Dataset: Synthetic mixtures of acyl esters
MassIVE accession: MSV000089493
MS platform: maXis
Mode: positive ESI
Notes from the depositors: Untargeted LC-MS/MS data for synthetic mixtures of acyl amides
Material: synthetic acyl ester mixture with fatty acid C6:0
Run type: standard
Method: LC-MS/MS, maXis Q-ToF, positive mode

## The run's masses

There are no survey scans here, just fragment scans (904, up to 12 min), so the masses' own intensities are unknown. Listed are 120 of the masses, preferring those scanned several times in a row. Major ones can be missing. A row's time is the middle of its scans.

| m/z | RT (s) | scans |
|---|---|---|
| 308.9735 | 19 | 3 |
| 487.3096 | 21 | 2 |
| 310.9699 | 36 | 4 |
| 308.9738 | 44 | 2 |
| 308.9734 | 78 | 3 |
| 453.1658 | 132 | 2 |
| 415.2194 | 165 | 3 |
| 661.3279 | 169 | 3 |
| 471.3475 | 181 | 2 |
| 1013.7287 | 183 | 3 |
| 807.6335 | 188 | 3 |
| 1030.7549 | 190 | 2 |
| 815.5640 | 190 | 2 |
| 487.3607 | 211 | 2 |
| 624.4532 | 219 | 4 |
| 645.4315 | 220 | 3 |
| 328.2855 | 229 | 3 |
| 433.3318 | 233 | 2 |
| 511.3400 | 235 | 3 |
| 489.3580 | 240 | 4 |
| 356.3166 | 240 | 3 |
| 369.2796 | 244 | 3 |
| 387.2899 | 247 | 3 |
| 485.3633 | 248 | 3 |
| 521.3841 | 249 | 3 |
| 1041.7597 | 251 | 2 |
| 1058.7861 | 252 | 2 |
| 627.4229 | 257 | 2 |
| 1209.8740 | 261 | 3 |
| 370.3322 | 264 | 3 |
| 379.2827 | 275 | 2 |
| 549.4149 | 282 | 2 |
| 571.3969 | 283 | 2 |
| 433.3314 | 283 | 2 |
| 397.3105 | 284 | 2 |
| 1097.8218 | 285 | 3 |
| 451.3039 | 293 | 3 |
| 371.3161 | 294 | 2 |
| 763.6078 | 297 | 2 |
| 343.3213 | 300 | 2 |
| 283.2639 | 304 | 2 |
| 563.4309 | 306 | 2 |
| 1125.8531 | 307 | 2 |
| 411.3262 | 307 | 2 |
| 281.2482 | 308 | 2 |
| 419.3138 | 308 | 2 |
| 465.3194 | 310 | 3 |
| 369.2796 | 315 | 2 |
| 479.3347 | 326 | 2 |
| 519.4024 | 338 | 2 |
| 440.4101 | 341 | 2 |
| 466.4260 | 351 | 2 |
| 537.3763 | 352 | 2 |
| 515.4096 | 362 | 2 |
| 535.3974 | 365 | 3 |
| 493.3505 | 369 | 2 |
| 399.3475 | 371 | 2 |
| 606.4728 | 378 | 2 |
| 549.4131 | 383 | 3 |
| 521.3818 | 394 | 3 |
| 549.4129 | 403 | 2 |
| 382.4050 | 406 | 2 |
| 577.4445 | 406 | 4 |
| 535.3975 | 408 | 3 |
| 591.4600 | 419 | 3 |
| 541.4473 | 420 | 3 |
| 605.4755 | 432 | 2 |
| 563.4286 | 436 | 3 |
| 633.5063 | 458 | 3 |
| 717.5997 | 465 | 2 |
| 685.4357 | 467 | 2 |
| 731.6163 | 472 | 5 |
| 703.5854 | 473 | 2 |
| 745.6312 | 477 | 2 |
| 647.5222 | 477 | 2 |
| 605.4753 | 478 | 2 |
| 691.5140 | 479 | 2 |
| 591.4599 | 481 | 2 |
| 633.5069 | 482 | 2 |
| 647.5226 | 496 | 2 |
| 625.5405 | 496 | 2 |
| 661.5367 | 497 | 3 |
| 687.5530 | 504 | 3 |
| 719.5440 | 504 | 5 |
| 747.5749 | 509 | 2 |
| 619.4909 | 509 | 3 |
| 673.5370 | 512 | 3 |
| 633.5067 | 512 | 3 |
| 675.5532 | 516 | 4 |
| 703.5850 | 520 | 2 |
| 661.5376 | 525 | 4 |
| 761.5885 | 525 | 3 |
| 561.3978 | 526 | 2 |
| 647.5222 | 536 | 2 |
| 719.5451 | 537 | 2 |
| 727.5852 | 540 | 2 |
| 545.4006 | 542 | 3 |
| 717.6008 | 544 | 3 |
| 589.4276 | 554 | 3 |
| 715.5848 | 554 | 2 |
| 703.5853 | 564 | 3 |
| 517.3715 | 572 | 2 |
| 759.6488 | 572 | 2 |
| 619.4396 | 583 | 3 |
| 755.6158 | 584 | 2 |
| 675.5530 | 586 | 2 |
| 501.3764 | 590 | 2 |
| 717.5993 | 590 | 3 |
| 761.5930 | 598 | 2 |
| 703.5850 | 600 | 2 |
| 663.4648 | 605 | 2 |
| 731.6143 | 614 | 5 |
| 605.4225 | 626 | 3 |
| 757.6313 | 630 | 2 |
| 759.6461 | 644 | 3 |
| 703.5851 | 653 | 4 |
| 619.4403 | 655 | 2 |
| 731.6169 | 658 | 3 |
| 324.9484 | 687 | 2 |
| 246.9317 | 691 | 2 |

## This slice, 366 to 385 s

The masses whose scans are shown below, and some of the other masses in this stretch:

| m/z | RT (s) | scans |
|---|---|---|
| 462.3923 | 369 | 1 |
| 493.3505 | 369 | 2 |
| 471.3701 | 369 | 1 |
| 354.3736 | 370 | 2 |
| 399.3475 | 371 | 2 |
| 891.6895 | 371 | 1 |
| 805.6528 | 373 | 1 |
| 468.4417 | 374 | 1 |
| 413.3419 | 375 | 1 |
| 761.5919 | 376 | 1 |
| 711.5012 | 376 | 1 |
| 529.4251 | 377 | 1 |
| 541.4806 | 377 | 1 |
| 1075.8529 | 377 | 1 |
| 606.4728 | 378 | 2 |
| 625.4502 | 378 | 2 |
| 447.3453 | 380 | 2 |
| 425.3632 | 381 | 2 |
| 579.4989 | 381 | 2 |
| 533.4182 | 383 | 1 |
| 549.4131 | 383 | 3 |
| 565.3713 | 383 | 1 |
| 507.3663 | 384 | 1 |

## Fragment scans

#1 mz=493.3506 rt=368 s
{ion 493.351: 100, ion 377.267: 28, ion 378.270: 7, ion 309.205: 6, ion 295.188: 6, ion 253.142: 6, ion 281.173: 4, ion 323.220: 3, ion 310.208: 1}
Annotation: Best ion formula, uncertain: C27H50NaO6+.
Assigned peaks: 253.142: C14H21O4+; 309.205: C18H29O4+; 377.267: C21H38NaO4+ (loss of C6H12O2); 493.351: C27H50NaO6+ (precursor)

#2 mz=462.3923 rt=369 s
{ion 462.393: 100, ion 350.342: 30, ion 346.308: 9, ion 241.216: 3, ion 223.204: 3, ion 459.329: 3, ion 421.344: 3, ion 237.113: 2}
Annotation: Formula candidates: C29H52NO3+, score 0.19.

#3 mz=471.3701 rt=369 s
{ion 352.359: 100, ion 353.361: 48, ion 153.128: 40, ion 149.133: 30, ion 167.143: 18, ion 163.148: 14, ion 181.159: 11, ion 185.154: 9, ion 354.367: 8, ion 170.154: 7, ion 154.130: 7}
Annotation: Composition C27H51O6+; not identified further. This scan alone may not settle the call.

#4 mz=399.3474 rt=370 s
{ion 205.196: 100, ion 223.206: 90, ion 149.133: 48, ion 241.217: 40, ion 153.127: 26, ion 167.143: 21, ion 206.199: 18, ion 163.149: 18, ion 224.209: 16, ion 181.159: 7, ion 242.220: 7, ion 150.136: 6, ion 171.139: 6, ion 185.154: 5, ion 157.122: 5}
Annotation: Composition C24H47O4+; not identified further. Class: Fatty Acyls.
Assigned peaks: 149.133: C11H17+; 153.127: C10H17O+; 157.122: C9H17O2+; 163.149: C12H19+; 167.143: C11H19O+; 181.159: C12H21O+; 185.154: C11H21O2+; 223.206: C15H27O+ (loss of C9H20O3); 241.217: C15H29O2+ (loss of C9H18O2)

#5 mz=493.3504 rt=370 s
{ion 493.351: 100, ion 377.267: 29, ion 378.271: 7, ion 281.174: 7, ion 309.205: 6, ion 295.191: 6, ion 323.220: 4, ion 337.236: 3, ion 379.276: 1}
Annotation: Best ion formula, uncertain: C27H50NaO6+.
Assigned peaks: 281.174: C16H25O4+; 295.191: C17H27O4+; 309.205: C18H29O4+; 377.267: C21H38NaO4+ (loss of C6H12O2); 493.351: C27H50NaO6+ (precursor)

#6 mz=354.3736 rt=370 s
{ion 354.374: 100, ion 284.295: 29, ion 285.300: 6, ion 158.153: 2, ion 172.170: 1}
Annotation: Ion C23H48NO+, likely [M+H]+ of C23H47NO; structure open. This scan alone may not settle the call.
Assigned peaks: 158.153: C9H20NO+ (loss of C14H28); 284.295: C18H38NO+ (loss of C5H10); 354.374: C23H48NO+ (precursor)
Ranked candidates for C23H47NO [M+H]+: N,N-dimethylhenicosanamide, CCCCCCCCCCCCCCCCCCCCC(=O)N(C)C 0.10; N-propan-2-ylicosanamide, CCCCCCCCCCCCCCCCCCCC(=O)NC(C)C 0.03; none of these 0.87

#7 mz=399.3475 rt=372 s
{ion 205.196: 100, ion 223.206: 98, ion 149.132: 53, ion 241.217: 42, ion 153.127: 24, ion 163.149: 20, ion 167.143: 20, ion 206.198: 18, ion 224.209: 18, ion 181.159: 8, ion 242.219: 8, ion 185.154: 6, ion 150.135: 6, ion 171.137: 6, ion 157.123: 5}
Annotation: Ion C24H47O4+, likely [M+H]+ of C24H46O4; structure open. Class: Fatty Acyls.
Assigned peaks: 149.132: C11H17+; 153.127: C10H17O+; 157.123: C9H17O2+; 163.149: C12H19+; 167.143: C11H19O+; 171.137: C10H19O2+; 181.159: C12H21O+; 185.154: C11H21O2+; 205.196: C15H25+; 223.206: C15H27O+ (loss of C9H20O3); 241.217: C15H29O2+ (loss of C9H18O2)
Ranked candidates for C24H46O4 [M+H]+: CCCCCCCCCCCCC(CC(=O)O)OC(=O)CCCCCCCC (in silico) 0.11; 15-hydroxy pentadecanoic acid-C9:0, CCCCCCCCC(=O)OCCCCCCCCCCCCCCC(=O)O 0.04; 8-nonanoyloxypentadecanoic acid, CCCCCCCCC(=O)OC(CCCCCCC)CCCCCCC(=O)O 0.03; none of these 0.82

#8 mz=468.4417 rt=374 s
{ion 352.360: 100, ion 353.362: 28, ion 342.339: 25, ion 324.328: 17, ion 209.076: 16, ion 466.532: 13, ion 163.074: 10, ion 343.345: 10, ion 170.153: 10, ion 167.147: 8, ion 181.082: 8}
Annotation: Best ion formula, uncertain: C29H58NO3+.

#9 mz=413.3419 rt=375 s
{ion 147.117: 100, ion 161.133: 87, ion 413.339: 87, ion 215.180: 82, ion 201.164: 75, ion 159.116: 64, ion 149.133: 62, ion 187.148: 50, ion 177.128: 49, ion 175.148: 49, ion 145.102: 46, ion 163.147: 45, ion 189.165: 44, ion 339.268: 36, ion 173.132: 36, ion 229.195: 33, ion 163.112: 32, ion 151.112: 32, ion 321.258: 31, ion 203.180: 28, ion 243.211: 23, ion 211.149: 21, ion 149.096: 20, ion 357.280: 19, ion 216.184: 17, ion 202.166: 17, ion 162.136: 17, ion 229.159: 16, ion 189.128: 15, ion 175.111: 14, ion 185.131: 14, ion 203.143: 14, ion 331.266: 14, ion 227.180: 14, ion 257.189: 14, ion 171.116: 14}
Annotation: Formula candidates: C28H45O2+, score 0.67. Under C28H45O2+: assigned product ions: 339.268 C24H35O+, 257.189 C18H25O+, 243.211 C18H27+, 229.195 C17H25+, 229.159 C16H21O+, 227.180 C17H23+, 215.180 C16H23+, 203.180 C15H23+, 203.143 C14H19O+, 201.164 C15H21+, 187.148 C14H19+, 185.131 C14H17+, 175.148 C13H19+, 175.111 C12H15O+, 173.132 C13H17+, 171.116 C13H15+, 163.147 C12H19+, 163.112 C11H15O+, 161.133 C12H17+, 159.116 C12H15+, 151.112 C10H15O+, 149.133 C11H17+, 149.096 C10H13O+, 147.117 C11H15+.

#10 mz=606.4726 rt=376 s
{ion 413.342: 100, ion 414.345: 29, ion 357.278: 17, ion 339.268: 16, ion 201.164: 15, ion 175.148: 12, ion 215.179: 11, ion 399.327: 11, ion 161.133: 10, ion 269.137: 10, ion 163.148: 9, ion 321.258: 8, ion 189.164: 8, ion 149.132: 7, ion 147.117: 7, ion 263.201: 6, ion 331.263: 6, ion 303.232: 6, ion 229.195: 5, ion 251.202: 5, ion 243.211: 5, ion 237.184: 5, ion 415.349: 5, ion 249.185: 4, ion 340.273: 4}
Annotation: Best ion formula, uncertain: C36H64NO6+.
Assigned peaks: 147.117: C11H15+; 149.132: C11H17+; 163.148: C12H19+; 175.148: C13H19+; 189.164: C14H21+; 201.164: C15H21+; 215.179: C16H23+; 229.195: C17H25+; 237.184: C15H25O2+; 243.211: C18H27+; 249.185: C16H25O2+; 263.201: C17H27O2+; 303.232: C20H31O2+; 321.258: C24H33+; 331.263: C22H35O2+; 357.278: C24H37O2+; 399.327: C27H43O2+; 413.342: C28H45O2+ (loss of C8H19NO4)

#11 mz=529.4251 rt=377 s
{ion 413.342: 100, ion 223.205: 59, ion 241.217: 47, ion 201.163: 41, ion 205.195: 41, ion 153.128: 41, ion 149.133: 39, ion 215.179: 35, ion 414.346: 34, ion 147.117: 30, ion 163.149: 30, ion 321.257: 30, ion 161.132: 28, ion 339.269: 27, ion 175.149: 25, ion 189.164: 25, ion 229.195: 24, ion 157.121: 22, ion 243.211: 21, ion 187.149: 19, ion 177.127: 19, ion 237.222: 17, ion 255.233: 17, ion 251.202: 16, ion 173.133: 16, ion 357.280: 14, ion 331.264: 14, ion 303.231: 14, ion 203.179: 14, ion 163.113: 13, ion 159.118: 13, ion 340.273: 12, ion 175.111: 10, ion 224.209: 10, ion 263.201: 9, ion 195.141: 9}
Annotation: Best ion formula, uncertain: C34H57O4+.
Assigned peaks: 147.117: C11H15+; 149.133: C11H17+; 153.128: C10H17O+; 161.132: C12H17+; 163.149: C12H19+; 175.111: C12H15O+; 177.127: C12H17O+; 187.149: C14H19+; 189.164: C14H21+; 201.163: C15H21+; 203.179: C15H23+; 205.195: C15H25+; 215.179: C16H23+; 223.205: C15H27O+; 229.195: C17H25+; 243.211: C18H27+; 263.201: C17H27O2+; 303.231: C20H31O2+; 331.264: C22H35O2+ (loss of C12H22O2); 339.269: C24H35O+ (loss of C10H22O3); 357.280: C24H37O2+ (loss of C10H20O2); 413.342: C28H45O2+ (loss of C6H12O2)

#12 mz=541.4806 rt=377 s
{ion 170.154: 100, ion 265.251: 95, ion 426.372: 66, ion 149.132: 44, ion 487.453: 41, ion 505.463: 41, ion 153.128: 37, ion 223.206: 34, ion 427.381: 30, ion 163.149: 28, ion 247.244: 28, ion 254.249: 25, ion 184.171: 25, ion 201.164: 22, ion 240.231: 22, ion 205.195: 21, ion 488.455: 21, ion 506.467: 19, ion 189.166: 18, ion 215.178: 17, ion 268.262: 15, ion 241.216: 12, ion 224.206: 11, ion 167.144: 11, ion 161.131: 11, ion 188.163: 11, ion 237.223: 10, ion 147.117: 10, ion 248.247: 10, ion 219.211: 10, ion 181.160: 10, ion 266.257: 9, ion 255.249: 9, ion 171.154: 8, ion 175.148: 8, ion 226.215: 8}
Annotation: Best ion formula, uncertain: C33H65O5+. This scan alone may not settle the call.

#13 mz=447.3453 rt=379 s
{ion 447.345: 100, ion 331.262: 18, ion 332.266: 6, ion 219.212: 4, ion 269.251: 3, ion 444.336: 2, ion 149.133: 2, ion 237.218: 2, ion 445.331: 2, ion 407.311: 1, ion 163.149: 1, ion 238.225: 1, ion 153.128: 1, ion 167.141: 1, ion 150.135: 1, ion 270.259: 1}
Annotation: Best ion formula, uncertain: C28H47O4+. This scan alone may not settle the call.
Assigned peaks: 149.133: C11H17+; 331.262: C22H35O2+ (loss of C6H12O2); 447.345: C28H47O4+ (precursor)

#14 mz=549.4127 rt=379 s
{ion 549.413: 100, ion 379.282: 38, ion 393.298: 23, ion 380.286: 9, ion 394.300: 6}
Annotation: Best ion formula, uncertain: C31H58NaO6+.

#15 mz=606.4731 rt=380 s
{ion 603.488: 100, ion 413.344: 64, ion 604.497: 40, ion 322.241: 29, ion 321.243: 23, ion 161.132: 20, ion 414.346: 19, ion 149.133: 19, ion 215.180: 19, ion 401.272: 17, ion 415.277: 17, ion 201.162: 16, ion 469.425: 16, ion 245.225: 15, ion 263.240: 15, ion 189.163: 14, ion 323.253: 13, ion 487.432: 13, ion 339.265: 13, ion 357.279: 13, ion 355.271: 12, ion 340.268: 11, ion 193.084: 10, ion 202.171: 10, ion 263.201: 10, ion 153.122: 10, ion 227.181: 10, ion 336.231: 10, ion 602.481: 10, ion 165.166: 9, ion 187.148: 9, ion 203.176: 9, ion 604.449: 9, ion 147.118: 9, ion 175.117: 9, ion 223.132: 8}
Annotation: Best ion formula, uncertain: C36H64NO6+.

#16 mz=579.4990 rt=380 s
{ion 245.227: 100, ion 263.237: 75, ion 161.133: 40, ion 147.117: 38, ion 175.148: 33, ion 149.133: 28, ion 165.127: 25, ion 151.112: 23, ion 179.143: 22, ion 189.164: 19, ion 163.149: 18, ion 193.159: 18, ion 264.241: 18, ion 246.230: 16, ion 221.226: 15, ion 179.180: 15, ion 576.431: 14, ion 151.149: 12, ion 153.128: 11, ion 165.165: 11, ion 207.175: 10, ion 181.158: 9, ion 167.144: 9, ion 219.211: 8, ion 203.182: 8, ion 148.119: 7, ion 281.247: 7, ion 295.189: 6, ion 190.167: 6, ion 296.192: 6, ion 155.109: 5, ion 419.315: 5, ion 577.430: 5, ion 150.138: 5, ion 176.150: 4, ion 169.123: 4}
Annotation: Tentatively CCCCCCC(O)CC=CCCCCCCCC(=O)OC(CC=CCCCCCCCC(=O)O)CCCCCC or a related isomer (C36H66O5, [M+H]+).
Assigned peaks: 147.117: C11H15+; 149.133: C11H17+; 151.112: C10H15O+; 151.149: C11H19+; 165.127: C11H17O+; 167.144: C11H19O+; 175.148: C13H19+; 179.143: C12H19O+; 181.158: C12H21O+; 189.164: C14H21+; 193.159: C13H21O+; 207.175: C14H23O+; 219.211: C16H27+; 221.226: C16H29+; 245.227: C18H29+; 263.237: C18H31O+; 281.247: C18H33O2+; 295.189: C17H27O4+
Ranked candidates for C36H66O5 [M+H]+: CCCCCCC(O)CC=CCCCCCCCC(=O)OC(CC=CCCCCCCCC(=O)O)CCCCCC 0.10; CCCCCCC(CC=CCCCCCCCC(=O)O)OC(CC=CCCCCCCCC(=O)O)CCCCCC 0.07; CCCCCC=CCC(CCCCCCCCC(=O)O)OC(CC=CCCCCC)CCCCCCCCC(=O)O 0.05; 10-[(Z)-10-hydroxyoctadec-12-enoyl]oxyoctadec-12-enoic acid, CCCCCC=CCC(O)CCCCCCCCC(=O)OC(CC=CCCCCC)CCCCCCCCC(=O)O 0.04; CCCCCC=CCCC(CCCCCCCC(=O)O)OC(CCC=CCCCCC)CCCCCCCC(=O)O 0.03; none of these 0.71

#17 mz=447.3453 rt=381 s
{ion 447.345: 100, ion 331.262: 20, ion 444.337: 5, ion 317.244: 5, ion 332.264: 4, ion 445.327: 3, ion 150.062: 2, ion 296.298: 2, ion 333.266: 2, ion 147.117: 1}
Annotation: Best ion formula, uncertain: C28H47O4+. This scan alone may not settle the call.

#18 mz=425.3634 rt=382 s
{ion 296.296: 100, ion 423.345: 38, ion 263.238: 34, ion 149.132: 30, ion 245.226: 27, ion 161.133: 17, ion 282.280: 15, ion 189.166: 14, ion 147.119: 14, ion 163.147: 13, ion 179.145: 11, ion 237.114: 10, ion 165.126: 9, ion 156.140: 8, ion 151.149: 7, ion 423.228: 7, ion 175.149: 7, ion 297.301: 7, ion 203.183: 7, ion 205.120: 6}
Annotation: Best ion formula, uncertain: C26H49O4+. Much of the strong signal is not assigned to this ion.

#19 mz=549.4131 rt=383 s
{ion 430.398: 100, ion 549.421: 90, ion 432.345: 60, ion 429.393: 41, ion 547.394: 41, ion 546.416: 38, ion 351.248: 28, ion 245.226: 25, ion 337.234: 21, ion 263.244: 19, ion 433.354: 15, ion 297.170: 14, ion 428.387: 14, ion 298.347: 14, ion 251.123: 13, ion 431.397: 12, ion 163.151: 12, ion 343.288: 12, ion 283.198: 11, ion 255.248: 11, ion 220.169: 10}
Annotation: Best ion formula, uncertain: C31H58NaO6+. This scan alone may not settle the call.

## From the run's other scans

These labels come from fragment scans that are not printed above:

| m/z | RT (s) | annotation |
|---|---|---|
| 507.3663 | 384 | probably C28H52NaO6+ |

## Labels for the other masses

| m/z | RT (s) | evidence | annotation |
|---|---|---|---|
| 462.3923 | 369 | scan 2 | not assigned |
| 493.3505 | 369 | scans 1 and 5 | tentatively C27H50NaO6+ |
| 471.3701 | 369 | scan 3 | probably C27H51O6+ |
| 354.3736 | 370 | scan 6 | probably C23H47NO [M+H]+ |
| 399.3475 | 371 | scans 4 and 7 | probably C24H46O4 [M+H]+ |
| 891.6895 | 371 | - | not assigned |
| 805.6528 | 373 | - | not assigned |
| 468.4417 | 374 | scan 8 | tentatively C29H58NO3+ |
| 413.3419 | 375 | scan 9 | not assigned |
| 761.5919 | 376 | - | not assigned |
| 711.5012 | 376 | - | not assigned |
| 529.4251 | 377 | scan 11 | tentatively C34H57O4+ |
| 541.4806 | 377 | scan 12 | tentatively C33H65O5+ |
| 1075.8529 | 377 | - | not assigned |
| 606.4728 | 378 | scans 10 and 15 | tentatively C36H64NO6+ |
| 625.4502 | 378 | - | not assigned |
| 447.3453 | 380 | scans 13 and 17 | tentatively C28H47O4+ |
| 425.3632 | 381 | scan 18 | tentatively C26H49O4+ (the spectrum may be mixed) |
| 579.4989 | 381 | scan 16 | tentatively CCCCCCC(O)CC=CCCCCCCCC(=O)OC(CC=CCCCCCCCC(=O)O)CCCCCC or an isomer, C36H66O5 [M+H]+ |
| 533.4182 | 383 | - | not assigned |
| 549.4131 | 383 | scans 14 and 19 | tentatively C31H58NaO6+ |
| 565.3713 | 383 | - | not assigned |